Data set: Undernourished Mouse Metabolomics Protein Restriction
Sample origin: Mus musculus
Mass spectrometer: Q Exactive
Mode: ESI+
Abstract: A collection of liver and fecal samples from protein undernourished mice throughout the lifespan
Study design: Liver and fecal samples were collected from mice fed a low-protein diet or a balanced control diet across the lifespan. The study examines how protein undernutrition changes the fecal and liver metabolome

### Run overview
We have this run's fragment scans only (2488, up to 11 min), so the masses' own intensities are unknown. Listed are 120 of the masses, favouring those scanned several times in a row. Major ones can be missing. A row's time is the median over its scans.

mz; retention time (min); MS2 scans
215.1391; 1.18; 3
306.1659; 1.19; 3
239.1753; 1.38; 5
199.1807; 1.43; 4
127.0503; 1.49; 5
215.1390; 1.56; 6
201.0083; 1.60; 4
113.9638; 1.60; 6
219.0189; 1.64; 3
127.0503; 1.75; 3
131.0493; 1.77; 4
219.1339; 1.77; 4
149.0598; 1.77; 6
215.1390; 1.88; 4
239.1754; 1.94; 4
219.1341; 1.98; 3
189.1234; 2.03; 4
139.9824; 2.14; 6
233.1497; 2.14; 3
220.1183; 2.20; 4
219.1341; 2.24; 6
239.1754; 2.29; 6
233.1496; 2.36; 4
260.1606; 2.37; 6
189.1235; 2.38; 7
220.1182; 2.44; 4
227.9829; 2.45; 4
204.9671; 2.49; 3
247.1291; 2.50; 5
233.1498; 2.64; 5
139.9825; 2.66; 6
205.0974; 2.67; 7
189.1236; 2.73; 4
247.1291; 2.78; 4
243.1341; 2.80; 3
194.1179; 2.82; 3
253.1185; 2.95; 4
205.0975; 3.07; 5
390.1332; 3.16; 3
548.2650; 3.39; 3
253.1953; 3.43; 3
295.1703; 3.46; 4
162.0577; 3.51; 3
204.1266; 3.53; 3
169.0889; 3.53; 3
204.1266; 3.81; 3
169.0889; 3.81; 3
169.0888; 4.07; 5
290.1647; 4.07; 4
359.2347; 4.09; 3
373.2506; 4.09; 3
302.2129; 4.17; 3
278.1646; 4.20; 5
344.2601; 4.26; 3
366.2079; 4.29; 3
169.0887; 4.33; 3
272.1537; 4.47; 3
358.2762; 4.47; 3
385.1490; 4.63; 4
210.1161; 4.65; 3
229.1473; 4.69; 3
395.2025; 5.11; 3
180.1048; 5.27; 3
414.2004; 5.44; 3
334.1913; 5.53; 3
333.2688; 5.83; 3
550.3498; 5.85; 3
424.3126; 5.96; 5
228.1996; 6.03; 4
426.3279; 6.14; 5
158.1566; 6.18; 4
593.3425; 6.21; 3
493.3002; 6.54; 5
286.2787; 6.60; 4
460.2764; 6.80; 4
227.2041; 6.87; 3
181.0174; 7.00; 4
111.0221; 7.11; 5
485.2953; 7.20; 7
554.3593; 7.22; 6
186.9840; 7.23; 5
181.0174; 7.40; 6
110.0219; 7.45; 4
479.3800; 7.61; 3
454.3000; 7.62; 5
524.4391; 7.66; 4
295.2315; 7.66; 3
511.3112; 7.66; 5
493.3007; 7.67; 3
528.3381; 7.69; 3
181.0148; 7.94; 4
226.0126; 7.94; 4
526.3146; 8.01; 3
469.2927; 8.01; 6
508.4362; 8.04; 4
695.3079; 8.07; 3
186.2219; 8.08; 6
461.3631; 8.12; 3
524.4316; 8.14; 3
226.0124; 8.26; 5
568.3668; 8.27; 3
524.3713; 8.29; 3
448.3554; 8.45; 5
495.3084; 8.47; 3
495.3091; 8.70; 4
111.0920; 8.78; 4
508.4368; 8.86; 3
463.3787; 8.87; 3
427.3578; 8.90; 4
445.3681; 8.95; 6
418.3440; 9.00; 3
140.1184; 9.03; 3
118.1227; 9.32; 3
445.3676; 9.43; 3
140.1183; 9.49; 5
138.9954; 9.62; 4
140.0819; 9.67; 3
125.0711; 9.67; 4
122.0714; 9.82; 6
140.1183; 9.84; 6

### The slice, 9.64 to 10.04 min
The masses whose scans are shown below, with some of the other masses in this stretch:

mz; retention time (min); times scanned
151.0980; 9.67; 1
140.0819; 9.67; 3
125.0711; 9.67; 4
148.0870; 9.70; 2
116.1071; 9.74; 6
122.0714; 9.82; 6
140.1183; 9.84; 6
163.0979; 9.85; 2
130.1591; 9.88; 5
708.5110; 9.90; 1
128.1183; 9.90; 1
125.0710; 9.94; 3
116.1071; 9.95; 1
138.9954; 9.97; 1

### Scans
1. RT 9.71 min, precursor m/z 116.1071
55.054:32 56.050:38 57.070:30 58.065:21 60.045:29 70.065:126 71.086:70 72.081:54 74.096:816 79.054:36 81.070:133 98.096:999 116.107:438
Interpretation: Composition C6H14NO+; not identified further.
Annotated peaks: m/z 70.065 C4H8N+ (C2H6O lost) | m/z 71.086 C5H11+ (CH3NO lost) | m/z 72.081 C4H10N+ (C2H4O lost) | m/z 74.096 C4H12N+ (C2H2O lost) | m/z 81.070 C6H9+ (H2O + NH3 lost) | m/z 98.096 C6H12N+ (H2O lost) | m/z 116.107 precursor

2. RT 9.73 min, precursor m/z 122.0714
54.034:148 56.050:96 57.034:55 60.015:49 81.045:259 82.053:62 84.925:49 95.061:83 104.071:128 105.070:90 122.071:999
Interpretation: Composition C6H8N3+; not identified further.
Annotated peaks: m/z 54.034 C3H4N+ (C3H4N2 lost) | m/z 56.050 C3H6N+ (C3H2N2 lost) | m/z 81.045 C4H5N2+ (C2H3N lost) | m/z 95.061 C5H7N2+ (HCN lost) | m/z 122.071 precursor

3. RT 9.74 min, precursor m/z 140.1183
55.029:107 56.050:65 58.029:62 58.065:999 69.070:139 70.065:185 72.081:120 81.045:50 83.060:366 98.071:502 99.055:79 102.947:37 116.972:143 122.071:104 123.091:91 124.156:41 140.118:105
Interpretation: C7H14N3+; most likely C7H13N3 as [M+H]+. No structure assigned.
Annotated peaks: m/z 55.029 C2H3N2+ (C5H11N lost) | m/z 56.050 C3H6N+ (C4H8N2 lost) | m/z 58.065 C3H8N+ (C4H6N2 lost) | m/z 69.070 C5H9+ (C2H5N3 lost) | m/z 70.065 C4H8N+ (C3H6N2 lost) | m/z 72.081 C4H10N+ (C3H4N2 lost) | m/z 81.045 C4H5N2+ (C3H9N lost) | m/z 83.060 C4H7N2+ (C3H7N lost) | m/z 98.071 C4H8N3+ (C3H6 lost) | m/z 123.091 C7H11N2+ (NH3 lost) | m/z 140.118 precursor
Structure candidates for C7H13N3 [M+H]+, most likely first: Triazabicyclodecene, C1CN=C2NCCCN2C1, p=23% | something else, p=77%

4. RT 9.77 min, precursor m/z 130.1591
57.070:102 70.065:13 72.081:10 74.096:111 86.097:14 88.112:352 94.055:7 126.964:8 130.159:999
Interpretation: Composition C8H20N+; not identified further. Likely class: Organonitrogen compounds.
Annotated peaks: m/z 57.070 C4H9+ (C4H11N lost) | m/z 74.096 C4H12N+ (C4H8 lost) | m/z 88.112 C5H14N+ (C3H6 lost) | m/z 130.159 precursor

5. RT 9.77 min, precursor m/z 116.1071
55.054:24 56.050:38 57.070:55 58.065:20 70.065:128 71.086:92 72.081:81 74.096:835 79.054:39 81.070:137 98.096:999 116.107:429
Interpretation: Composition C6H14NO+; not identified further.
Annotated peaks: m/z 57.070 C4H9+ (C2H5NO lost) | m/z 70.065 C4H8N+ (C2H6O lost) | m/z 71.086 C5H11+ (CH3NO lost) | m/z 72.081 C4H10N+ (C2H4O lost) | m/z 74.096 C4H12N+ (C2H2O lost) | m/z 81.070 C6H9+ (H2O + NH3 lost) | m/z 98.096 C6H12N+ (H2O lost) | m/z 116.107 precursor

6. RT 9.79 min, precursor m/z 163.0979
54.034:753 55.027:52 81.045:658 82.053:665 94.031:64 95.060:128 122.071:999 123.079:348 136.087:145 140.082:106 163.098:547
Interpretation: Composition C8H11N4+; not identified further.
Annotated peaks: m/z 54.034 C3H4N+ | m/z 81.045 C4H5N2+ (C4H6N2 lost) | m/z 95.060 C5H7N2+ (C3H4N2 lost) | m/z 122.071 C6H8N3+ (C2H3N lost) | m/z 123.079 C6H9N3+• | m/z 136.087 C7H10N3+ (HCN lost) | m/z 163.098 precursor

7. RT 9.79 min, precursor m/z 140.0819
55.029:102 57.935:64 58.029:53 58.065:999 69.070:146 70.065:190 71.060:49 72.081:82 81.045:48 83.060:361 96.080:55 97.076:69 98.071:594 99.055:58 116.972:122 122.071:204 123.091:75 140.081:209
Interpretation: Composition C6H10N3O+; not identified further.
Annotated peaks: m/z 55.029 C2H3N2+ (C4H7NO lost) | m/z 58.029 C2H4NO+ (C4H6N2 lost) | m/z 58.065 C3H8N+ (C3H2N2O lost) | m/z 69.070 C5H9+ (CHN3O lost) | m/z 70.065 C4H8N+ (C2H2N2O lost) | m/z 71.060 C3H7N2+ (C3H3NO lost) | m/z 72.081 C4H10N+ (C2N2O lost) | m/z 81.045 C4H5N2+ (C2H5NO lost) | m/z 83.060 C4H7N2+ (C2H3NO lost) | m/z 97.076 C5H9N2+ (HNCO lost) | m/z 98.071 C4H8N3+ (C2H2O lost) | m/z 99.055 C4H7N2O+ (C2H3N lost) | m/z 122.071 C6H8N3+ (H2O lost) | m/z 140.081 precursor

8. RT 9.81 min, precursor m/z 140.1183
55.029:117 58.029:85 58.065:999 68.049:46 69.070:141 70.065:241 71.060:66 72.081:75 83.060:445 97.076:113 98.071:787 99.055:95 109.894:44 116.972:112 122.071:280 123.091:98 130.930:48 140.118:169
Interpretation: C7H14N3+; most likely C7H13N3 as [M+H]+. No structure assigned.
Annotated peaks: m/z 55.029 C2H3N2+ (C5H11N lost) | m/z 58.065 C3H8N+ (C4H6N2 lost) | m/z 68.049 C4H6N+ (C3H8N2 lost) | m/z 69.070 C5H9+ (C2H5N3 lost) | m/z 70.065 C4H8N+ (C3H6N2 lost) | m/z 71.060 C3H7N2+ (C4H7N lost) | m/z 72.081 C4H10N+ (C3H4N2 lost) | m/z 83.060 C4H7N2+ (C3H7N lost) | m/z 97.076 C5H9N2+ (C2H5N lost) | m/z 98.071 C4H8N3+ (C3H6 lost) | m/z 123.091 C7H11N2+ (NH3 lost) | m/z 140.118 precursor
Structure candidates for C7H13N3 [M+H]+, most likely first: Triazabicyclodecene, C1CN=C2NCCCN2C1, p=23% | something else, p=77%

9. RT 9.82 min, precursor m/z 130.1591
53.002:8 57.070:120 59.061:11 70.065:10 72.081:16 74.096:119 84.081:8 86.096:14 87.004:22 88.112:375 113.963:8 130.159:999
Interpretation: Composition C8H20N+; not identified further. Likely class: Organonitrogen compounds.
Annotated peaks: m/z 57.070 C4H9+ (C4H11N lost) | m/z 72.081 C4H10N+ (C4H10 lost) | m/z 74.096 C4H12N+ (C4H8 lost) | m/z 88.112 C5H14N+ (C3H6 lost) | m/z 130.159 precursor

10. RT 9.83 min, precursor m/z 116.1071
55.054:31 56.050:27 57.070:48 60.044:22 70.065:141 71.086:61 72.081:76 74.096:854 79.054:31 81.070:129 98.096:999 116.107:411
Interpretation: Composition C6H14NO+; not identified further.
Annotated peaks: m/z 57.070 C4H9+ (C2H5NO lost) | m/z 70.065 C4H8N+ (C2H6O lost) | m/z 71.086 C5H11+ (CH3NO lost) | m/z 72.081 C4H10N+ (C2H4O lost) | m/z 74.096 C4H12N+ (C2H2O lost) | m/z 81.070 C6H9+ (H2O + NH3 lost) | m/z 98.096 C6H12N+ (H2O lost) | m/z 116.107 precursor

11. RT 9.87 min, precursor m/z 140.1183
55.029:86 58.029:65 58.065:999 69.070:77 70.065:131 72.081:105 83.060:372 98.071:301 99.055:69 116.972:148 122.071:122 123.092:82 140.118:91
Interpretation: C7H14N3+; most likely C7H13N3 as [M+H]+. No structure assigned.
Annotated peaks: m/z 55.029 C2H3N2+ (C5H11N lost) | m/z 58.065 C3H8N+ (C4H6N2 lost) | m/z 69.070 C5H9+ (C2H5N3 lost) | m/z 70.065 C4H8N+ (C3H6N2 lost) | m/z 72.081 C4H10N+ (C3H4N2 lost) | m/z 83.060 C4H7N2+ (C3H7N lost) | m/z 98.071 C4H8N3+ (C3H6 lost) | m/z 123.092 C7H11N2+ (NH3 lost) | m/z 140.118 precursor
Structure candidates for C7H13N3 [M+H]+, most likely first: Triazabicyclodecene, C1CN=C2NCCCN2C1, p=23% | something else, p=77%

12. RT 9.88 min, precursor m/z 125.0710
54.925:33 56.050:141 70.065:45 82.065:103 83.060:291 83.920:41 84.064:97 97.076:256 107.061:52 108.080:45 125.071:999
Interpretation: C6H9N2O+; most likely C6H8N2O as [M+H]+. No structure assigned.
Annotated peaks: m/z 56.050 C3H6N+ (C3H3NO lost) | m/z 70.065 C4H8N+ (C2HNO lost) | m/z 82.065 C5H8N+ (HNCO lost) | m/z 83.060 C4H7N2+ (C2H2O lost) | m/z 97.076 C5H9N2+ (CO lost) | m/z 107.061 C6H7N2+ (H2O lost) | m/z 125.071 precursor

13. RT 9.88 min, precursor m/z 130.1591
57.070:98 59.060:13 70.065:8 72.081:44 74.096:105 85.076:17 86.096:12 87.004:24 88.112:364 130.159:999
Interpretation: Composition C8H20N+; not identified further. Likely class: Organonitrogen compounds.
Annotated peaks: m/z 57.070 C4H9+ (C4H11N lost) | m/z 72.081 C4H10N+ (C4H10 lost) | m/z 74.096 C4H12N+ (C4H8 lost) | m/z 88.112 C5H14N+ (C3H6 lost) | m/z 130.159 precursor

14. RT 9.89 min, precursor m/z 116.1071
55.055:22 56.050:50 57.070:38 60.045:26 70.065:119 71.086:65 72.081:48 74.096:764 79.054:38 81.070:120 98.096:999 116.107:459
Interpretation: Composition C6H14NO+; not identified further.
Annotated peaks: m/z 56.050 C3H6N+ (C3H8O lost) | m/z 70.065 C4H8N+ (C2H6O lost) | m/z 71.086 C5H11+ (CH3NO lost) | m/z 72.081 C4H10N+ (C2H4O lost) | m/z 74.096 C4H12N+ (C2H2O lost) | m/z 81.070 C6H9+ (H2O + NH3 lost) | m/z 98.096 C6H12N+ (H2O lost) | m/z 116.107 precursor

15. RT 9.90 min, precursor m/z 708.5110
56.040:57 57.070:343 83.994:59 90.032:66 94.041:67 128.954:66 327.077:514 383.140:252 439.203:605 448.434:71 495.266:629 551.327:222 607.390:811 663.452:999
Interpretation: Losses from the precursor: C2H7N to 663.452. Small ions: 57.070 C4H9+. Ranked ion formulas (unconfirmed): C46H66N3O3+ 0.13.

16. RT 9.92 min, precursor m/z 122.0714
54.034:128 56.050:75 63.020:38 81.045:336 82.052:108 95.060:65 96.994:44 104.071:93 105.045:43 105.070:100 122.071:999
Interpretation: Composition C6H8N3+; not identified further.
Annotated peaks: m/z 54.034 C3H4N+ (C3H4N2 lost) | m/z 56.050 C3H6N+ (C3H2N2 lost) | m/z 81.045 C4H5N2+ (C2H3N lost) | m/z 95.060 C5H7N2+ (HCN lost) | m/z 105.045 C6H5N2+ (NH3 lost) | m/z 122.071 precursor

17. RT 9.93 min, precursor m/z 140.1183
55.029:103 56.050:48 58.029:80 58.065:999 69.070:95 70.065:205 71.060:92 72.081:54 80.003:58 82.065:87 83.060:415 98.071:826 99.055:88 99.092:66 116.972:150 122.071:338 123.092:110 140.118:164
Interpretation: C7H14N3+; most likely C7H13N3 as [M+H]+. No structure assigned.
Annotated peaks: m/z 55.029 C2H3N2+ (C5H11N lost) | m/z 56.050 C3H6N+ (C4H8N2 lost) | m/z 58.065 C3H8N+ (C4H6N2 lost) | m/z 69.070 C5H9+ (C2H5N3 lost) | m/z 70.065 C4H8N+ (C3H6N2 lost) | m/z 71.060 C3H7N2+ (C4H7N lost) | m/z 72.081 C4H10N+ (C3H4N2 lost) | m/z 82.065 C5H8N+ (C2H6N2 lost) | m/z 83.060 C4H7N2+ (C3H7N lost) | m/z 98.071 C4H8N3+ (C3H6 lost) | m/z 99.092 C5H11N2+ (C2H3N lost) | m/z 123.092 C7H11N2+ (NH3 lost) | m/z 140.118 precursor
Structure candidates for C7H13N3 [M+H]+, most likely first: Triazabicyclodecene, C1CN=C2NCCCN2C1, p=23% | something else, p=77%

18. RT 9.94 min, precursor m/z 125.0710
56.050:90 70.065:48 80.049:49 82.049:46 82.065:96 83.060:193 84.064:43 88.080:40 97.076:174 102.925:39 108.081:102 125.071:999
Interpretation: C6H9N2O+; most likely C6H8N2O as [M+H]+. No structure assigned.
Annotated peaks: m/z 56.050 C3H6N+ (C3H3NO lost) | m/z 70.065 C4H8N+ (C2HNO lost) | m/z 80.049 C5H6N+ (CH3NO lost) | m/z 82.065 C5H8N+ (HNCO lost) | m/z 83.060 C4H7N2+ (C2H2O lost) | m/z 97.076 C5H9N2+ (CO lost) | m/z 125.071 precursor

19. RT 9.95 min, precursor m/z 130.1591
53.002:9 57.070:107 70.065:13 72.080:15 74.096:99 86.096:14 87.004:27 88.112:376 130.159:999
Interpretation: Composition C8H20N+; not identified further.
Annotated peaks: m/z 57.070 C4H9+ (C4H11N lost) | m/z 74.096 C4H12N+ (C4H8 lost) | m/z 88.112 C5H14N+ (C3H6 lost) | m/z 130.159 precursor

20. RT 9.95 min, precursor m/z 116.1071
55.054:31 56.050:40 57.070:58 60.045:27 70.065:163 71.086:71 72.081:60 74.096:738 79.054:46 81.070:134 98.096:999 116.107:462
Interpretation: Composition C6H14NO+; not identified further.
Annotated peaks: m/z 56.050 C3H6N+ (C3H8O lost) | m/z 57.070 C4H9+ (C2H5NO lost) | m/z 70.065 C4H8N+ (C2H6O lost) | m/z 71.086 C5H11+ (CH3NO lost) | m/z 72.081 C4H10N+ (C2H4O lost) | m/z 74.096 C4H12N+ (C2H2O lost) | m/z 81.070 C6H9+ (H2O + NH3 lost) | m/z 98.096 C6H12N+ (H2O lost) | m/z 116.107 precursor

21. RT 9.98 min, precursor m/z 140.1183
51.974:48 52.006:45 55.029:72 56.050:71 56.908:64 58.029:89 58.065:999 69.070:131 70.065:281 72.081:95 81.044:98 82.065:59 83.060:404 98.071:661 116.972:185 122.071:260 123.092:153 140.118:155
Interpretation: C7H14N3+; most likely C7H13N3 as [M+H]+. No structure assigned.
Annotated peaks: m/z 55.029 C2H3N2+ (C5H11N lost) | m/z 56.050 C3H6N+ (C4H8N2 lost) | m/z 58.065 C3H8N+ (C4H6N2 lost) | m/z 69.070 C5H9+ (C2H5N3 lost) | m/z 70.065 C4H8N+ (C3H6N2 lost) | m/z 72.081 C4H10N+ (C3H4N2 lost) | m/z 81.044 C4H5N2+ (C3H9N lost) | m/z 82.065 C5H8N+ (C2H6N2 lost) | m/z 83.060 C4H7N2+ (C3H7N lost) | m/z 98.071 C4H8N3+ (C3H6 lost) | m/z 123.092 C7H11N2+ (NH3 lost) | m/z 140.118 precursor
Structure candidates for C7H13N3 [M+H]+, most likely first: Triazabicyclodecene, C1CN=C2NCCCN2C1, p=23% | something else, p=77%

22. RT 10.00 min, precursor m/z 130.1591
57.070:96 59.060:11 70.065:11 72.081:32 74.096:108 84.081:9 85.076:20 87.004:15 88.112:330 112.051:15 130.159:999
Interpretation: Composition C8H20N+; not identified further.
Annotated peaks: m/z 57.070 C4H9+ (C4H11N lost) | m/z 72.081 C4H10N+ (C4H10 lost) | m/z 74.096 C4H12N+ (C4H8 lost) | m/z 88.112 C5H14N+ (C3H6 lost) | m/z 130.159 precursor

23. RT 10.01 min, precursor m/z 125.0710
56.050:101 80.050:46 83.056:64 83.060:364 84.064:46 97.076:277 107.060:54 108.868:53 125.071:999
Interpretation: C6H9N2O+; most likely C6H8N2O as [M+H]+. No structure assigned.
Annotated peaks: m/z 56.050 C3H6N+ (C3H3NO lost) | m/z 80.050 C5H6N+ (CH3NO lost) | m/z 83.060 C4H7N2+ (C2H2O lost) | m/z 97.076 C5H9N2+ (CO lost) | m/z 107.060 C6H7N2+ (H2O lost) | m/z 125.071 precursor
Structure candidates for C6H8N2O [M+H]+, most likely first: 1-(1,4-dihydropyrazin-2-yl)ethanone, CC(=O)C1=CNC=CN1, p=15% | 1-(1-methylimidazol-2-yl)ethanone, CC(=O)c1nccn1C, p=8% | 1-(2-methyl-4H-imidazol-5-yl)ethanone, CC(=O)C1=NC(C)=NC1, p=3% | something else, p=74%

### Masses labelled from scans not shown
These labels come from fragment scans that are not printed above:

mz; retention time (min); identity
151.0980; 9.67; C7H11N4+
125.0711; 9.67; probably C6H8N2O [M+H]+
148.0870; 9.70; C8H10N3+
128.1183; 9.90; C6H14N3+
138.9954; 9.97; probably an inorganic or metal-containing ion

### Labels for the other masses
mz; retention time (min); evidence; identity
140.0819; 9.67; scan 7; C6H10N3O+
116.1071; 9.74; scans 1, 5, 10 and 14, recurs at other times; C6H14NO+ (perhaps background, or a peak's tail)
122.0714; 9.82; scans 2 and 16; C6H8N3+
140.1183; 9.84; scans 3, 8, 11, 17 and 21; probably C7H13N3 [M+H]+
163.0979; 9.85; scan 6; C8H11N4+
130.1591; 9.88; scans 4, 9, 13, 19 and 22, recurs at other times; C8H20N+ (perhaps background, or a peak's tail)
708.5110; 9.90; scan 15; unknown
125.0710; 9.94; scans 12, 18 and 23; probably C6H8N2O [M+H]+
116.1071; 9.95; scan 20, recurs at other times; C6H14NO+ (perhaps background, or a peak's tail)